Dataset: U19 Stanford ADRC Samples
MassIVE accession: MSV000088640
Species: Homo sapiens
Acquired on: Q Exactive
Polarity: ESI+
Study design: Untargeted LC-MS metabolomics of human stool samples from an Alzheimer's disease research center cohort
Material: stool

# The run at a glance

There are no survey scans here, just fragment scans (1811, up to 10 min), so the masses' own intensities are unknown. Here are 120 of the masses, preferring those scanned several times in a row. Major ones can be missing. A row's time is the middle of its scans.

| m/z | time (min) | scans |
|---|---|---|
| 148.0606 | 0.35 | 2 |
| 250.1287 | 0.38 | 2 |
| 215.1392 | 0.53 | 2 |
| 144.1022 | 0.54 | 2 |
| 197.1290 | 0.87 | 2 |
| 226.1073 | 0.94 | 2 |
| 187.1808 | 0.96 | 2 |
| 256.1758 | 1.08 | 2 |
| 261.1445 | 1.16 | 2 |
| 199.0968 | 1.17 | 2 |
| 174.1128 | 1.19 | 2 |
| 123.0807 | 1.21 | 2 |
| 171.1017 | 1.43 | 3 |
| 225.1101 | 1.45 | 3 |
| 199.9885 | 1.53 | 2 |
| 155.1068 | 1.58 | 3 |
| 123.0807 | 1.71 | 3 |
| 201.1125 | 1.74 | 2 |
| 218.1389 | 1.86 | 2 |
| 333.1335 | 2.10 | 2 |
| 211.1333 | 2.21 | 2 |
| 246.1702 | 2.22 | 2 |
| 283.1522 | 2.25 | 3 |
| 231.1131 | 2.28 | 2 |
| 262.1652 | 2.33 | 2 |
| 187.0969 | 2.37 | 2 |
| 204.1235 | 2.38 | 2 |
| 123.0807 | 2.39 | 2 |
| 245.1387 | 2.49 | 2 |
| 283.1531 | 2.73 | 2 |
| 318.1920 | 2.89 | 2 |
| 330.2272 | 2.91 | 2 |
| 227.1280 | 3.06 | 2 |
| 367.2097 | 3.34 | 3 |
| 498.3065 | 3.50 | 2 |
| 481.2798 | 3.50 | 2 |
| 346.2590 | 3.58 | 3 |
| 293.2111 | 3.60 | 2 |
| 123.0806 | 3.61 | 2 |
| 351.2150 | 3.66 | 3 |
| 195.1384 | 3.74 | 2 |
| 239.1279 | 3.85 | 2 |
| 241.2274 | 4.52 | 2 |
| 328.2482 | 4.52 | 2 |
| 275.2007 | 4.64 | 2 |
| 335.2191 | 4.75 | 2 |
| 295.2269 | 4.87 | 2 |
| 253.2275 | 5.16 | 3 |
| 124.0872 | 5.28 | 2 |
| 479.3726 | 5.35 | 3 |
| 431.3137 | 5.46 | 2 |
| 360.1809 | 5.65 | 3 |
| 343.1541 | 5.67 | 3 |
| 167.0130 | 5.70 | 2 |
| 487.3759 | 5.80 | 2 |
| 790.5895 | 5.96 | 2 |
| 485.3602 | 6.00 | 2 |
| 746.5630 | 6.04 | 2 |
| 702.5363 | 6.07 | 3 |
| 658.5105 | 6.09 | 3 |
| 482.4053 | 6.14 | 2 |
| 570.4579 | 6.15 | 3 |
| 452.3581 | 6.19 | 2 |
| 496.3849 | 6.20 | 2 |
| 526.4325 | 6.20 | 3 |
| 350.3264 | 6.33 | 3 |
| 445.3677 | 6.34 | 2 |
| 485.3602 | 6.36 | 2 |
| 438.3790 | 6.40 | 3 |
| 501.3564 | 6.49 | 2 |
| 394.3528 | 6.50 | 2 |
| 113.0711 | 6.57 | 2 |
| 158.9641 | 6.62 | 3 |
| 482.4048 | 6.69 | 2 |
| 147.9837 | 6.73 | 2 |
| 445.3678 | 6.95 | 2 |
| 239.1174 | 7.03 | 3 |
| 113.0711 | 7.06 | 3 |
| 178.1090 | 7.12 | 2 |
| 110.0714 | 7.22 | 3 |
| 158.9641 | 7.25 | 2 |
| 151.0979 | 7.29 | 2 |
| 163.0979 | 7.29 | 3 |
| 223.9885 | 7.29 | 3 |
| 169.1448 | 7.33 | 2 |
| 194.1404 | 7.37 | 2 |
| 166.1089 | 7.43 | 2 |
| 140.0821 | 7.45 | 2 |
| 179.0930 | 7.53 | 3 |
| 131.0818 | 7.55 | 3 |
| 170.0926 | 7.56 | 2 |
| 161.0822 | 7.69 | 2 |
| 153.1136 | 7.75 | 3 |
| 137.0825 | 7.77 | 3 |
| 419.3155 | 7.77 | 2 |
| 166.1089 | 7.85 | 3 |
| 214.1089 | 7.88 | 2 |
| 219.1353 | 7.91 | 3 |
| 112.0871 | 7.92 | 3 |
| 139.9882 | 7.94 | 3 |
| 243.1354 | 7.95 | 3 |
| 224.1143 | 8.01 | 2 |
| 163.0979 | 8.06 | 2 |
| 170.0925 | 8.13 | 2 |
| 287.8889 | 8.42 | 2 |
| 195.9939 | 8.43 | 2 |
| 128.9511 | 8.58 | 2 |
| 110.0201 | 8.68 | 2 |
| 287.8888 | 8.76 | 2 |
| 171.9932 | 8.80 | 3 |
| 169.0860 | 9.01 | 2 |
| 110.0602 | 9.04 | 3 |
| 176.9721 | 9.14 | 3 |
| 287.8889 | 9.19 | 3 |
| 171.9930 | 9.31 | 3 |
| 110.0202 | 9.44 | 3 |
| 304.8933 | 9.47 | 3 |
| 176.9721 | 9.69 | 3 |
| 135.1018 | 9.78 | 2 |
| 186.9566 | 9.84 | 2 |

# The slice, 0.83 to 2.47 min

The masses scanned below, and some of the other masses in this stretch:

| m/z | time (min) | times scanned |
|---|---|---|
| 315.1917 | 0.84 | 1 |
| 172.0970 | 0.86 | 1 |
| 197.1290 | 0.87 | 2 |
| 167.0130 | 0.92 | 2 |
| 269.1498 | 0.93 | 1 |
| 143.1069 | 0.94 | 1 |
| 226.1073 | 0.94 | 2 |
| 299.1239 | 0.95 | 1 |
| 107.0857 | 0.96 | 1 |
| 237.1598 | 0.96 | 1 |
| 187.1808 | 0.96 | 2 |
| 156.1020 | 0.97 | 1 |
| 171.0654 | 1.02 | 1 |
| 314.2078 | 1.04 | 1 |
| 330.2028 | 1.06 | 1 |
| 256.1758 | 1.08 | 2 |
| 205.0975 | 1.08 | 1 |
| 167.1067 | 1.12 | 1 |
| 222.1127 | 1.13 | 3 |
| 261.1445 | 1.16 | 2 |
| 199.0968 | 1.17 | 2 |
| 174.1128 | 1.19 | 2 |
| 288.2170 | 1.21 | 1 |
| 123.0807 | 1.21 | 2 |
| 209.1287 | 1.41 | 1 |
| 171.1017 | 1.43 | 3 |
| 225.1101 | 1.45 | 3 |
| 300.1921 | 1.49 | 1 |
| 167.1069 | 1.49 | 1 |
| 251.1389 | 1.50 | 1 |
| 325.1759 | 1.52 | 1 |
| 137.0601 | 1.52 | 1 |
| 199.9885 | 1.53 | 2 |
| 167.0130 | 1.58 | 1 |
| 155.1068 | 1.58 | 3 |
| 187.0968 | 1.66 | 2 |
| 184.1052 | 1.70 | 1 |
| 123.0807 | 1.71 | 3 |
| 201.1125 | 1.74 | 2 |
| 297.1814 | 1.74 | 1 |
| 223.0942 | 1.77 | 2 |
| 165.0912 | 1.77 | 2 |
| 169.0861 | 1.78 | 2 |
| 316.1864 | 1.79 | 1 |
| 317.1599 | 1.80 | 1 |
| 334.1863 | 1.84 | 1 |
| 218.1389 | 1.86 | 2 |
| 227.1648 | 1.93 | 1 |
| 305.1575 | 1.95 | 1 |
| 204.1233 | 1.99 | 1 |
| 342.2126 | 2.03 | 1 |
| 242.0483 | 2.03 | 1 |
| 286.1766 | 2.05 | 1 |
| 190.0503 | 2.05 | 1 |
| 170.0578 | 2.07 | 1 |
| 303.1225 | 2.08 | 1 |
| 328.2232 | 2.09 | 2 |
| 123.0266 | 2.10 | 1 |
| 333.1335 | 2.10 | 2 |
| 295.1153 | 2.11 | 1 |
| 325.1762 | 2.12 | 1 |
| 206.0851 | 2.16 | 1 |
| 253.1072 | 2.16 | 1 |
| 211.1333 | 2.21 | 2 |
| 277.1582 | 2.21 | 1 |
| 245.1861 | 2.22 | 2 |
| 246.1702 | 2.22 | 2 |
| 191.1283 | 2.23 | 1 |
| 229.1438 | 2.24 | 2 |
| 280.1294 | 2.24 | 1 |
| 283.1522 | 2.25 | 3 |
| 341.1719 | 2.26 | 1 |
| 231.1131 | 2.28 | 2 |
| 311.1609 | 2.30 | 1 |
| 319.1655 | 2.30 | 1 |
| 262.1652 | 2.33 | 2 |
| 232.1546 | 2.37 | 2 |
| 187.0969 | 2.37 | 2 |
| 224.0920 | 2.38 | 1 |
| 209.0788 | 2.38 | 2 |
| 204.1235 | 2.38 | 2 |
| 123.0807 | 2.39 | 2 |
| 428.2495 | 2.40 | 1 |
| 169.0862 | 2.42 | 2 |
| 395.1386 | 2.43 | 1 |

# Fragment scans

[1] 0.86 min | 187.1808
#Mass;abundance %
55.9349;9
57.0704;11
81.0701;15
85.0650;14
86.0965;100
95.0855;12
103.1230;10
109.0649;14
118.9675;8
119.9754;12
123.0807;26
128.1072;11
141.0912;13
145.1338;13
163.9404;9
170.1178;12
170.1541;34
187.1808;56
Likely formula C10H22N2O ([M+H]+, ion C10H23N2O+).
Fragment ions: m/z 187.1808 precursor; m/z 170.1541 C10H20NO+; m/z 145.1338 C7H17N2O+; m/z 128.1072 C7H14NO+; m/z 103.1230 C5H15N2+; m/z 95.0855 C7H11+; m/z 86.0965 C5H12N+; m/z 85.0650 C5H9O+; m/z 81.0701 C6H9+; m/z 57.0704 C4H9+
Ranked candidates for C10H22N2O [M+H]+: 7% C5:0 Cadaverine, CCCCC(=O)NCCCCCN (in silico); 3% N-(5-aminopentyl)-3-methylbutanamide, CC(C)CC(=O)NCCCCCN (in silico); 90% none of these

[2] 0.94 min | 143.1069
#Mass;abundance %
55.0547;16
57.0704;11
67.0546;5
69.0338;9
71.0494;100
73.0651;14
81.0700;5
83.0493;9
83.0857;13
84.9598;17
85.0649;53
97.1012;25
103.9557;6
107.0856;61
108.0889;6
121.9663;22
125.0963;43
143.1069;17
The ion is C8H15O2+.
Fragment ions: m/z 143.1069 precursor; m/z 125.0963 C8H13O+; m/z 107.0856 C8H11+; m/z 97.1012 C7H13+; m/z 85.0649 C5H9O+; m/z 83.0857 C6H11+; m/z 83.0493 C5H7O+; m/z 81.0700 C6H9+; m/z 73.0651 C4H9O+; m/z 71.0494 C4H7O+; m/z 69.0338 C4H5O+; m/z 67.0546 C5H7+; m/z 57.0704 C4H9+; m/z 55.0547 C4H7+

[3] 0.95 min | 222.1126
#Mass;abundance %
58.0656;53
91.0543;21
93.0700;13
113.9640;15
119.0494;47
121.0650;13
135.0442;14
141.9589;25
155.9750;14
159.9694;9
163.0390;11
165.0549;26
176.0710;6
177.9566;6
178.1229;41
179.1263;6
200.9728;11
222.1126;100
The ion is C12H16NO3+.
Fragment ions: m/z 222.1126 precursor; m/z 178.1229 C11H16NO+; m/z 176.0710 C10H10NO2+; m/z 165.0549 C9H9O3+; m/z 163.0390 C9H7O3+; m/z 135.0442 C8H7O2+; m/z 121.0650 C8H9O+; m/z 119.0494 C8H7O+; m/z 93.0700 C7H9+; m/z 91.0543 C7H7+; m/z 58.0656 C3H8N+

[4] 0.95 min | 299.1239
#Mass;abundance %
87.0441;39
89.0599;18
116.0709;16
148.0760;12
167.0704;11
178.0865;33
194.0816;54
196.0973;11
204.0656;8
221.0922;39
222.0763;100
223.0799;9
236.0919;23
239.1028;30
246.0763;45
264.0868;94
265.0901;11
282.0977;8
Ion formula probably C13H19N2O6+.
Fragment ions: m/z 282.0977 C13H16NO6+; m/z 264.0868 C13H14NO5+; m/z 246.0763 C13H12NO4+; m/z 239.1028 C11H15N2O4+; m/z 236.0919 C12H14NO4+; m/z 222.0763 C11H12NO4+; m/z 221.0922 C11H13N2O3+; m/z 204.0656 C11H10NO3+; m/z 196.0973 C10H14NO3+; m/z 194.0816 C10H12NO3+; m/z 178.0865 C10H12NO2+; m/z 167.0704 C9H11O3+; m/z 148.0760 C9H10NO+; m/z 116.0709 C5H10NO2+; m/z 89.0599 C4H9O2+; m/z 87.0441 C4H7O2+
Ranked candidates for C13H15NO6 [M+NH4]+: 16% O=C(O)CCc1cc(O)c2n(c1=O)C(C(=O)O)CCC2; 84% none of these

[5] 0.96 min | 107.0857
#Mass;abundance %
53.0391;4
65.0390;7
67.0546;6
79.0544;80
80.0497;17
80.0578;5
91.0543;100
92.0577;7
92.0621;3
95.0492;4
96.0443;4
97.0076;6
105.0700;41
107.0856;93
The ion is C8H11+.
Fragment ions: m/z 107.0856 precursor; m/z 91.0543 C7H7+; m/z 79.0544 C6H7+; m/z 67.0546 C5H7+; m/z 65.0390 C5H5+
Ranked candidates for C8H12O [M+H-H2O]+: 7% 2,5-dimethylcyclohexa-2,4-dien-1-ol, CC1=CC=C(C)C(O)C1; 6% 1,5-dimethylcyclohexa-2,4-dien-1-ol, CC1=CC=CC(C)(O)C1; 5% 1,4-dimethylcyclohexa-2,4-dien-1-ol, CC1=CCC(C)(O)C=C1; 82% none of these

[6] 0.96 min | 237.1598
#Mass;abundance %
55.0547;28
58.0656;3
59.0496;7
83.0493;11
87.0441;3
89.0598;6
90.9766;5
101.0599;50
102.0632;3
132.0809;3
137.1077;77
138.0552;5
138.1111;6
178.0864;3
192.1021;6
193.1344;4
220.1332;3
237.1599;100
The ion is C13H21N2O2+.
Fragment ions: m/z 237.1599 precursor; m/z 193.1344 C11H17N2O+; m/z 192.1021 C11H14NO2+; m/z 178.0864 C10H12NO2+; m/z 138.0552 C7H8NO2+; m/z 137.1077 C8H13N2+; m/z 101.0599 C5H9O2+; m/z 83.0493 C5H7O+; m/z 59.0496 C3H7O+; m/z 55.0547 C4H7+

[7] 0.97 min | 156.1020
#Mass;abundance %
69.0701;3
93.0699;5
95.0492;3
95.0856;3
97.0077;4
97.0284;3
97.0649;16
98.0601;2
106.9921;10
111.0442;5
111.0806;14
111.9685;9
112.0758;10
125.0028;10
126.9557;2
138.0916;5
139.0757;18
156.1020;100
The ion is C8H14NO2+.
Fragment ions: m/z 156.1020 precursor; m/z 139.0757 C8H11O2+; m/z 138.0916 C8H12NO+; m/z 112.0758 C6H10NO+; m/z 111.0806 C7H11O+; m/z 111.0442 C6H7O2+; m/z 98.0601 C5H8NO+; m/z 97.0649 C6H9O+; m/z 97.0284 C5H5O2+; m/z 95.0856 C7H11+; m/z 95.0492 C6H7O+; m/z 93.0699 C7H9+; m/z 69.0701 C5H9+

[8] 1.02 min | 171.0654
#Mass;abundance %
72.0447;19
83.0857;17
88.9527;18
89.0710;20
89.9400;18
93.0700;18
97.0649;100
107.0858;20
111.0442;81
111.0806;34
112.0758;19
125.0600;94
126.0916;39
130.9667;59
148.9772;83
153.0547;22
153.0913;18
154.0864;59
Likely formula C8H10O4 ([M+H]+, ion C8H11O4+).
Fragment ions: m/z 153.0547 C8H9O3+; m/z 125.0600 C7H9O2+; m/z 111.0442 C6H7O2+; m/z 97.0649 C6H9O+; m/z 93.0700 C7H9+; m/z 83.0857 C6H11+

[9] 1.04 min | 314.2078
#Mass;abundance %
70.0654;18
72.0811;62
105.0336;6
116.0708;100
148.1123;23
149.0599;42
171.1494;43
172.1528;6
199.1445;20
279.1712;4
Likely formula C15H27N3O4 ([M+H]+, ion C15H28N3O4+).
Fragment ions: m/z 199.1445 C10H19N2O2+; m/z 171.1494 C9H19N2O+; m/z 149.0599 C9H9O2+; m/z 148.1123 C10H14N+; m/z 116.0708 C5H10NO2+; m/z 105.0336 C7H5O+; m/z 72.0811 C4H10N+; m/z 70.0654 C4H8N+
Ranked candidates for C15H27N3O4 [M+H]+: 49% Val-Val-Pro, CC(C)C(N)C(=O)NC(C(=O)N1CCCC1C(=O)O)C(C)C; 51% none of these

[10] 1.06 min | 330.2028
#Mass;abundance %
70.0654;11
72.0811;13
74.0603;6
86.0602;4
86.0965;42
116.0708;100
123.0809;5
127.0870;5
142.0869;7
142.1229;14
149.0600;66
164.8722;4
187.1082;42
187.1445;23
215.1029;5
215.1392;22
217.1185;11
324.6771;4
Likely formula C15H27N3O5 ([M+H]+, ion C15H28N3O5+).
Fragment ions: m/z 217.1185 C9H17N2O4+; m/z 215.1392 C10H19N2O3+; m/z 215.1029 C9H15N2O4+; m/z 187.1445 C9H19N2O2+; m/z 187.1082 C8H15N2O3+; m/z 149.0600 C9H9O2+; m/z 142.1229 C8H16NO+; m/z 142.0869 C7H12NO2+; m/z 127.0870 C6H11N2O+; m/z 123.0809 C8H11O+; m/z 116.0708 C5H10NO2+; m/z 86.0965 C5H12N+; m/z 74.0603 C3H8NO+; m/z 72.0811 C4H10N+; m/z 70.0654 C4H8N+
Ranked candidates for C15H27N3O5 [M+H]+: 8% Thr-Ile-Pro, CCC(C)C(NC(=O)C(N)C(C)O)C(=O)N1CCCC1C(=O)O; 4% Thr-Leu-Pro, CC(C)CC(NC(=O)C(N)C(C)O)C(=O)N1CCCC1C(=O)O; 88% none of these

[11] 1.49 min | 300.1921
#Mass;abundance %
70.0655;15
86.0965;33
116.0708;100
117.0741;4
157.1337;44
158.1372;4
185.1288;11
Likely formula C14H25N3O4 ([M+H]+, ion C14H26N3O4+). Class: Carboxylic acids and derivatives.
Fragment ions: m/z 185.1288 C9H17N2O2+; m/z 157.1337 C8H17N2O+; m/z 116.0708 C5H10NO2+; m/z 86.0965 C5H12N+; m/z 70.0655 C4H8N+
Ranked candidates for C14H25N3O4 [M+H]+: 11% Ala-Ile-Pro, CCC(C)C(NC(=O)C(C)N)C(=O)N1CCCC1C(=O)O; 9% Ala-Leu-Pro, CC(C)CC(NC(=O)C(C)N)C(=O)N1CCCC1C(=O)O; 80% none of these

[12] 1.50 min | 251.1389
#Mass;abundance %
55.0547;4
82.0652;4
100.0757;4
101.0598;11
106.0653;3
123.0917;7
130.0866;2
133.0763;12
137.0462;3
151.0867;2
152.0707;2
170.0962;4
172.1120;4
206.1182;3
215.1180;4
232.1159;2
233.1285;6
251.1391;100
Likely formula C13H18N2O3 ([M+H]+, ion C13H19N2O3+).
Fragment ions: m/z 251.1391 precursor; m/z 233.1285 C13H17N2O2+; m/z 215.1180 C13H15N2O+; m/z 206.1182 C12H16NO2+; m/z 172.1120 C12H14N+; m/z 170.0962 C12H12N+; m/z 152.0707 C8H10NO2+; m/z 151.0867 C8H11N2O+; m/z 133.0763 C8H9N2+; m/z 130.0866 C6H12NO2+; m/z 123.0917 C7H11N2+; m/z 106.0653 C7H8N+; m/z 101.0598 C5H9O2+; m/z 100.0757 C5H10NO+; m/z 82.0652 C5H8N+; m/z 55.0547 C4H7+

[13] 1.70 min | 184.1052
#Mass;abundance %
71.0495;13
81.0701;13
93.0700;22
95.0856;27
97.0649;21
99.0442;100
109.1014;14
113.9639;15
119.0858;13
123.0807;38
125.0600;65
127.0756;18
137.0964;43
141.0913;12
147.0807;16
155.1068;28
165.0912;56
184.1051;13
Likely formula C10H14O3 ([M+H]+, ion C10H15O3+). What was isolated is the M+1 isotope of that ion.

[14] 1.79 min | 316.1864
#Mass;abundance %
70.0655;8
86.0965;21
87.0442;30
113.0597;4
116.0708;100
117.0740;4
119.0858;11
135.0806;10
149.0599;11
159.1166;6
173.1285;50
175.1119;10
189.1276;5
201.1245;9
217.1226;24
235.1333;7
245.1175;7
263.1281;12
Likely formula C14H25N3O5 ([M+H]+, ion C14H26N3O5+). Class: Carboxylic acids and derivatives.
Fragment ions: m/z 201.1245 C9H17N2O3+; m/z 189.1276 C13H17O+; m/z 175.1119 C12H15O+; m/z 173.1285 C8H17N2O2+; m/z 159.1166 C12H15+; m/z 149.0599 C9H9O2+; m/z 135.0806 C9H11O+; m/z 119.0858 C9H11+; m/z 116.0708 C5H10NO2+; m/z 113.0597 C6H9O2+; m/z 87.0442 C4H7O2+; m/z 86.0965 C5H12N+; m/z 70.0655 C4H8N+
Ranked candidates for C14H25N3O5 [M+H]+: 44% Ser-Ile-Pro, CCC(C)C(NC(=O)C(N)CO)C(=O)N1CCCC1C(=O)O; 7% Ser-Leu-Pro, CC(C)CC(NC(=O)C(N)CO)C(=O)N1CCCC1C(=O)O; 49% none of these

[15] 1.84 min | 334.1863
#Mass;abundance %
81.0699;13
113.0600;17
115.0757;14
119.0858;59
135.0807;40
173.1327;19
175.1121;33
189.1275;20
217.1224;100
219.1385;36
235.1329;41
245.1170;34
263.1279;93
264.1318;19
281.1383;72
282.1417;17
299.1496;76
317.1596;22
Likely formula C15H24O7 ([M+NH4]+, ion C15H28NO7+).
Fragment ions: m/z 317.1596 C15H25O7+; m/z 299.1496 C15H23O6+; m/z 281.1383 C15H21O5+; m/z 263.1279 C15H19O4+; m/z 245.1170 C15H17O3+; m/z 235.1329 C14H19O3+; m/z 219.1385 C14H19O2+; m/z 217.1224 C14H17O2+; m/z 189.1275 C13H17O+; m/z 175.1121 C12H15O+; m/z 173.1327 C13H17+; m/z 135.0807 C9H11O+; m/z 119.0858 C9H11+; m/z 115.0757 C6H11O2+; m/z 113.0600 C6H9O2+; m/z 81.0699 C6H9+

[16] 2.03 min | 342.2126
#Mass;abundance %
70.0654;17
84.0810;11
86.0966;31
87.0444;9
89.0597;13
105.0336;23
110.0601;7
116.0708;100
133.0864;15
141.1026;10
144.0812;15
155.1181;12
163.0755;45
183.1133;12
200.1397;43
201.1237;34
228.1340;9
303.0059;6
Ion formula probably C14H32NO8+. This scan alone may not settle the call.
Fragment ions: m/z 163.0755 C10H11O2+; m/z 144.0812 C10H10N+; m/z 133.0864 C6H13O3+; m/z 116.0708 C5H10NO2+; m/z 110.0601 C6H8NO+; m/z 105.0336 C7H5O+; m/z 89.0597 C4H9O2+; m/z 87.0444 C4H7O2+; m/z 86.0966 C5H12N+; m/z 84.0810 C5H10N+; m/z 70.0654 C4H8N+

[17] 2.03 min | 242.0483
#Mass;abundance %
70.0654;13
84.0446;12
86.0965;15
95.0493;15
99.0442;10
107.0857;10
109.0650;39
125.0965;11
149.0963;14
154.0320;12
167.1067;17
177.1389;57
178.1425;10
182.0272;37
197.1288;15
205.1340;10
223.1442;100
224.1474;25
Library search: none. No formula scored well. Neutral losses: C2H4O2 to 182.0272. By mass alone: 109.0650 C7H9O+, 107.0857 C8H11+, 99.0442 C5H7O2+, 95.0493 C6H7O+, 84.0446 C4H6NO+, 70.0654 C4H8N+.

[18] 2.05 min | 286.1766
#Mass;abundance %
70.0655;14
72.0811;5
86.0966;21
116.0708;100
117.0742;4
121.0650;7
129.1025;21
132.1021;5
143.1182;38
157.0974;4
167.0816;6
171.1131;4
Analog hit: Leucylproline | CC(C)CC(N)C(=O)N1CCCC1C(=O)O | [M+H]+ | delta +57.0215 | +C2H3NO. Likely C13H23N3O4, observed as [M+H]+. The formula is firmer than the structure.
Fragment ions: m/z 143.1182 C7H15N2O+; m/z 132.1021 C6H14NO2+; m/z 129.1025 C6H13N2O+; m/z 116.0708 C5H10NO2+; m/z 86.0966 C5H12N+; m/z 72.0811 C4H10N+; m/z 70.0655 C4H8N+

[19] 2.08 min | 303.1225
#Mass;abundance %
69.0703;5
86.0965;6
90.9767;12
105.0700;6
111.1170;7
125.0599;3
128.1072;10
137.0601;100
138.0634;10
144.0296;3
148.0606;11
Likely formula C17H18O5 ([M+H]+, ion C17H19O5+).
Fragment ions: m/z 137.0601 C8H9O2+; m/z 105.0700 C8H9+; m/z 69.0703 C5H9+

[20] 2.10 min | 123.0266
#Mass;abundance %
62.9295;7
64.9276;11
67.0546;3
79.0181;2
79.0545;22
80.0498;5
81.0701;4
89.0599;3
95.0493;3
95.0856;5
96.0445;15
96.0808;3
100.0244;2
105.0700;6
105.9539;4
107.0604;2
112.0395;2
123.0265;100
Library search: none. No formula scored well.

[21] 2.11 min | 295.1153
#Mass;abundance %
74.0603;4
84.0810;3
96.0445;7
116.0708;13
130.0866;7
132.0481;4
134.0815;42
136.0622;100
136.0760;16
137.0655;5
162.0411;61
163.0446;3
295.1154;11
Likely formula C11H14N6O4 ([M+H]+, ion C11H15N6O4+).
Fragment ions: m/z 295.1154 precursor; m/z 162.0411 C6H4N5O+; m/z 136.0760 C8H10NO+; m/z 136.0622 C5H6N5+; m/z 134.0815 C5H12NO3+; m/z 130.0866 C6H12NO2+; m/z 116.0708 C5H10NO2+; m/z 96.0445 C5H6NO+
Ranked candidates for C11H14N6O4 [M+H]+: 21% COC(=O)C(NC(=O)Nc1ncnc2nc[nH]c12)C(C)O (in silico); 79% none of these

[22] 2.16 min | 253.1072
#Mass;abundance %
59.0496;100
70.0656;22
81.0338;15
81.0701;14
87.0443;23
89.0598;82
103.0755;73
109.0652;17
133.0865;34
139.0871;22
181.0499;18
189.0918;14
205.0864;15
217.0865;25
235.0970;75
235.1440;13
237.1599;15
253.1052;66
Formula only (level 4): C13H16O5, [M+H]+.
Fragment ions: m/z 253.1052 precursor; m/z 235.0970 C13H15O4+; m/z 217.0865 C13H13O3+; m/z 205.0864 C12H13O3+; m/z 189.0918 C12H13O2+; m/z 181.0499 C9H9O4+; m/z 133.0865 C6H13O3+; m/z 109.0652 C7H9O+; m/z 103.0755 C5H11O2+; m/z 89.0598 C4H9O2+; m/z 87.0443 C4H7O2+; m/z 81.0701 C6H9+; m/z 81.0338 C5H5O+; m/z 59.0496 C3H7O+

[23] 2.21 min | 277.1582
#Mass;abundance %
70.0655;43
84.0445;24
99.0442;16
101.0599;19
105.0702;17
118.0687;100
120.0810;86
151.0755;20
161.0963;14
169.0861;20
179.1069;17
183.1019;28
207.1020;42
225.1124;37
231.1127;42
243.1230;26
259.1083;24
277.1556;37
Likely formula C12H24N2O3S ([M+H]+, ion C12H25N2O3S+).
Fragment ions: m/z 277.1556 precursor; m/z 183.1019 C10H15O3+; m/z 179.1069 C11H15O2+; m/z 169.0861 C9H13O3+; m/z 161.0963 C11H13O+; m/z 151.0755 C9H11O2+; m/z 120.0810 C8H10N+; m/z 118.0687 C5H12NS+; m/z 105.0702 C8H9+; m/z 101.0599 C5H9O2+; m/z 99.0442 C5H7O2+; m/z 84.0445 C4H6NO+; m/z 70.0655 C4H8N+

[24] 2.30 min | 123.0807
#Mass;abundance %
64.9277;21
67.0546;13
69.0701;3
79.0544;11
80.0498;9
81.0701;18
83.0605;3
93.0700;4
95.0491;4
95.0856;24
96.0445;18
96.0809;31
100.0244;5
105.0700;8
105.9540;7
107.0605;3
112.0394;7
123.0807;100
Likely formula C8H10O ([M+H]+, ion C8H11O+).

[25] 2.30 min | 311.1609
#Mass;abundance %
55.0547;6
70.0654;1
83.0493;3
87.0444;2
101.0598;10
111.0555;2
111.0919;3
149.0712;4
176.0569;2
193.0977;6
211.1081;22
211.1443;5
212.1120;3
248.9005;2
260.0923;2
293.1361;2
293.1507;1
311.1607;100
Likely formula C15H22N2O5 ([M+H]+, ion C15H23N2O5+). This scan alone may not settle the call.
Fragment ions: m/z 311.1607 precursor; m/z 293.1507 C15H21N2O4+; m/z 211.1443 C11H19N2O2+; m/z 211.1081 C10H15N2O3+; m/z 193.0977 C10H13N2O2+; m/z 149.0712 C8H9N2O+; m/z 111.0919 C6H11N2+; m/z 111.0555 C5H7N2O+; m/z 101.0598 C5H9O2+; m/z 87.0444 C4H7O2+; m/z 83.0493 C5H7O+; m/z 70.0654 C4H8N+; m/z 55.0547 C4H7+

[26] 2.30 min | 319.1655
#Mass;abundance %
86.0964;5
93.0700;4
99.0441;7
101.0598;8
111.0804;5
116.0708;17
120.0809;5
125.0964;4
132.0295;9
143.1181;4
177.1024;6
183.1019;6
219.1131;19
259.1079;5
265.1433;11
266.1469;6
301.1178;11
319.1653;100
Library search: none. Tentative formulas, best first: C17H23N2O4+, score 0.86. Under C17H23N2O4+: fragments: 265.1433 C15H21O4+, 259.1079 C14H15N2O3+, 219.1131 C12H15N2O2+, 183.1019 C10H15O3+, 177.1024 C10H13N2O+, 143.1181 C7H15N2O+, 132.0295 C4H6NO4+, 125.0964 C8H13O+, 120.0809 C8H10N+, 116.0708 C5H10NO2+, 111.0804 C7H11O+, 101.0598 C5H9O2+, 99.0441 C5H7O2+, 93.0700 C7H9+, 86.0964 C5H12N+.

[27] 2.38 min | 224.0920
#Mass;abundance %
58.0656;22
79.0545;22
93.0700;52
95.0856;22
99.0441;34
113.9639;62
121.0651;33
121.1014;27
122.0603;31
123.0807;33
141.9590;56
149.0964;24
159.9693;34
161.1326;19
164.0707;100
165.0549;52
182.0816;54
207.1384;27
Ion formula probably C11H14NO4+.
Fragment ions: m/z 182.0816 C9H12NO3+; m/z 165.0549 C9H9O3+; m/z 164.0707 C9H10NO2+; m/z 149.0964 C10H13O+; m/z 123.0807 C8H11O+; m/z 122.0603 C7H8NO+; m/z 121.1014 C9H13+; m/z 121.0651 C8H9O+; m/z 99.0441 C5H7O2+; m/z 95.0856 C7H11+; m/z 93.0700 C7H9+; m/z 79.0545 C6H7+; m/z 58.0656 C3H8N+

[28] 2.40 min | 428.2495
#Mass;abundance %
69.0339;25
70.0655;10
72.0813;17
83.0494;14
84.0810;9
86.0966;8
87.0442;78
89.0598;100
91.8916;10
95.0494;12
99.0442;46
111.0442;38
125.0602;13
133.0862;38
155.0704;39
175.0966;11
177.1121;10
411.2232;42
The ion is C18H38NO10+.
Fragment ions: m/z 411.2232 C18H35O10+; m/z 177.1121 C8H17O4+; m/z 175.0966 C8H15O4+; m/z 155.0704 C8H11O3+; m/z 133.0862 C6H13O3+; m/z 125.0602 C7H9O2+; m/z 111.0442 C6H7O2+; m/z 99.0442 C5H7O2+; m/z 95.0494 C6H7O+; m/z 89.0598 C4H9O2+; m/z 87.0442 C4H7O2+; m/z 83.0494 C5H7O+; m/z 69.0339 C4H5O+

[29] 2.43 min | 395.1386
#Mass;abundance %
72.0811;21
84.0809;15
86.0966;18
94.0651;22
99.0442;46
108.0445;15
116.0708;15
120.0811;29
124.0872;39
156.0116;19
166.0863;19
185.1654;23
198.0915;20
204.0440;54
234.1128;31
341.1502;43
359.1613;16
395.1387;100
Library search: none. No formula scored well. Neutral losses: HCl to 359.1613. By mass alone: 124.0872 C6H10N3+, 120.0811 C8H10N+, 116.0708 C5H10NO2+, 108.0445 C6H6NO+, 99.0442 C5H7O2+, 94.0651 C6H8N+, 86.0966 C5H12N+, 84.0809 C5H10N+, 72.0811 C4H10N+.

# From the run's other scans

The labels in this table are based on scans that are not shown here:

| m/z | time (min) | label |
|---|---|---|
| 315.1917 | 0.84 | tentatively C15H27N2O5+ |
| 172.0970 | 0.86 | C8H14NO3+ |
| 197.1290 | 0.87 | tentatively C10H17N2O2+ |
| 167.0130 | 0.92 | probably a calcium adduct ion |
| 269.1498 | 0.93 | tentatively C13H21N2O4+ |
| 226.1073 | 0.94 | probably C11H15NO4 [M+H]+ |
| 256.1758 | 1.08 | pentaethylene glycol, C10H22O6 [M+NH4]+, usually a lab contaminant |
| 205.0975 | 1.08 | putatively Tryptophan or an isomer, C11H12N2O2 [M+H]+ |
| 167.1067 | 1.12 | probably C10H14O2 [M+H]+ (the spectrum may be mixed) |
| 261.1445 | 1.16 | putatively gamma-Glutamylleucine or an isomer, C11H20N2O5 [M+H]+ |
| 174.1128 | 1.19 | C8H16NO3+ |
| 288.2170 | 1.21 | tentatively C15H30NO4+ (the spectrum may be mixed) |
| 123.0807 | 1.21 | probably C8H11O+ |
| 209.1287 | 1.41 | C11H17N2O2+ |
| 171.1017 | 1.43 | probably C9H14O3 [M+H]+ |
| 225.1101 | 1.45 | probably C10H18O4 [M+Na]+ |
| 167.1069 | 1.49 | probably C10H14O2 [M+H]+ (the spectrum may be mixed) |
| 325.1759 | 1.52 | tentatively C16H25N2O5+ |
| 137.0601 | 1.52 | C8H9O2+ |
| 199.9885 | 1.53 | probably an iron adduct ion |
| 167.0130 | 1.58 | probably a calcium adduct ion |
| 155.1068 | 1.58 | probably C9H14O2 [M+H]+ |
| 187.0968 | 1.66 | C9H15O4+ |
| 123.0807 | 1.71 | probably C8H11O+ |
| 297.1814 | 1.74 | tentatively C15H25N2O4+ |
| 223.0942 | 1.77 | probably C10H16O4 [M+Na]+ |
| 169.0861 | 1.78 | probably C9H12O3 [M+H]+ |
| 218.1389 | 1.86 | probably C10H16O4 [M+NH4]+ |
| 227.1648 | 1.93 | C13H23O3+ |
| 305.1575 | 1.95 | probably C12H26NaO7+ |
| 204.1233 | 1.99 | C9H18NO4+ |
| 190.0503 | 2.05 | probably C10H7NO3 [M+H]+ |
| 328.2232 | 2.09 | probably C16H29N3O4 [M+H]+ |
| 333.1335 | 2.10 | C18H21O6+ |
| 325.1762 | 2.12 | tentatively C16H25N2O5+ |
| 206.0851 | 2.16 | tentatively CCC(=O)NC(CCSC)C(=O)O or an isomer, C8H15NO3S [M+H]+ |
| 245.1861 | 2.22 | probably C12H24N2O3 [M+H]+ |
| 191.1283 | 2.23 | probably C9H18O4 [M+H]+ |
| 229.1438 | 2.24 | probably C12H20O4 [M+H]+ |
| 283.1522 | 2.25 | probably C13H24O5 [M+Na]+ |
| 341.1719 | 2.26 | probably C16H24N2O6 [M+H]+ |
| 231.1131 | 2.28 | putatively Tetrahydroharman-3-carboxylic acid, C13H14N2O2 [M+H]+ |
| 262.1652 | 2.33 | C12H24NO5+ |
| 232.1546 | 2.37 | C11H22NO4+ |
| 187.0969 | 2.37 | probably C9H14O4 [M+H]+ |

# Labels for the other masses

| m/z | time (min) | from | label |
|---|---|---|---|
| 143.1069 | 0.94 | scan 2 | C8H15O2+ |
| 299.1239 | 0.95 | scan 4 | tentatively C13H19N2O6+ |
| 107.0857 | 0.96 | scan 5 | C8H11+ |
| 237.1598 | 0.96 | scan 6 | C13H21N2O2+ |
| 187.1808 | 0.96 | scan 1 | probably C10H22N2O [M+H]+ |
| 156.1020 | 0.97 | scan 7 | C8H14NO2+ |
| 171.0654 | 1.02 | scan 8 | probably C8H10O4 [M+H]+ |
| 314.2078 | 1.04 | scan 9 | probably C15H27N3O4 [M+H]+ |
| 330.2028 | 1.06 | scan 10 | probably C15H27N3O5 [M+H]+ |
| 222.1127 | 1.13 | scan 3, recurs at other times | C12H16NO3+ (perhaps background, or a peak's tail) |
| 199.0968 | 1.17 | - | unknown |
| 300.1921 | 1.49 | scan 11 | probably C14H25N3O4 [M+H]+ |
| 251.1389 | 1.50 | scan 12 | probably C13H18N2O3 [M+H]+ |
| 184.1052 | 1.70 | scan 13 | perhaps an isotope peak of C10H15O3+ |
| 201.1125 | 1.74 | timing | probably [M+H]+ of the molecule that gives 223.0942 (C10H16O4) |
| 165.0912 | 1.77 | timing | probably [M+H-2H2O]+ of the molecule that gives 218.1389 (C10H16O4) |
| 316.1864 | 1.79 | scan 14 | probably C14H25N3O5 [M+H]+ |
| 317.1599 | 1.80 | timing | probably [M+H]+ of the molecule that gives 334.1863 (C15H24O7) |
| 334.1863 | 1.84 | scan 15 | probably C15H24O7 [M+NH4]+ |
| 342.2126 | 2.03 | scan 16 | tentatively C14H32NO8+ |
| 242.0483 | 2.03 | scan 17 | unknown |
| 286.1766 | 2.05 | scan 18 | probably C13H23N3O4 [M+H]+ |
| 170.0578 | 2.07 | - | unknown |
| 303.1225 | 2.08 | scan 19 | probably C17H18O5 [M+H]+ |
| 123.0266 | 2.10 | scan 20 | unknown |
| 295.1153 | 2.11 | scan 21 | probably C11H14N6O4 [M+H]+ |
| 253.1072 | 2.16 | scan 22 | probably C13H16O5 [M+H]+ |
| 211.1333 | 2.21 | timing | probably [M+H-H2O]+ of the molecule that gives 229.1438 (C12H20O4) |
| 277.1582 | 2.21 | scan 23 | probably C12H24N2O3S [M+H]+ |
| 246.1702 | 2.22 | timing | probably [M+NH4]+ of the molecule that gives 229.1438 (C12H20O4) |
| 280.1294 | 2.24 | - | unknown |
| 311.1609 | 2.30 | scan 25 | probably C15H22N2O5 [M+H]+ |
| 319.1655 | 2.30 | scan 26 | unknown |
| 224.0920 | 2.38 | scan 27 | tentatively C11H14NO4+ |
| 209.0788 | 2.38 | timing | probably [M+Na]+ of the molecule that gives 187.0969 (C9H14O4) |
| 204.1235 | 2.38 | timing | probably [M+NH4]+ of the molecule that gives 187.0969 (C9H14O4) |
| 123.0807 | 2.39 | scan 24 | probably C8H10O [M+H]+ |
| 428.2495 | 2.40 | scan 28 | C18H38NO10+, in a PEG-type series, so probably a contaminant |
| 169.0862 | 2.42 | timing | probably [M+H-H2O]+ of the molecule that gives 187.0969 (C9H14O4) |
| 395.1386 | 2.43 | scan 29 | unknown |

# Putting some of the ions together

- At 1.77 min, 2 masses probably come from one molecule, C10H16O4: 223.0942 [M+Na]+ and 201.1125 [M+H]+.
- At 1.84 min, 2 masses probably come from one molecule, C15H24O7: 334.1863 [M+NH4]+ and 317.1599 [M+H]+.
- At 1.86 min, 2 masses probably come from one molecule, C10H16O4: 218.1389 [M+NH4]+ and 165.0912 [M+H-2H2O]+.
- At 2.24 min, 3 masses probably come from one molecule, C12H20O4: 229.1438 [M+H]+, 246.1702 [M+NH4]+ and 211.1333 [M+H-H2O]+.
- At 2.37 min, 4 masses probably come from one molecule, C9H14O4: 187.0969 [M+H]+, 209.0788 [M+Na]+, 204.1235 [M+NH4]+ and 169.0862 [M+H-H2O]+.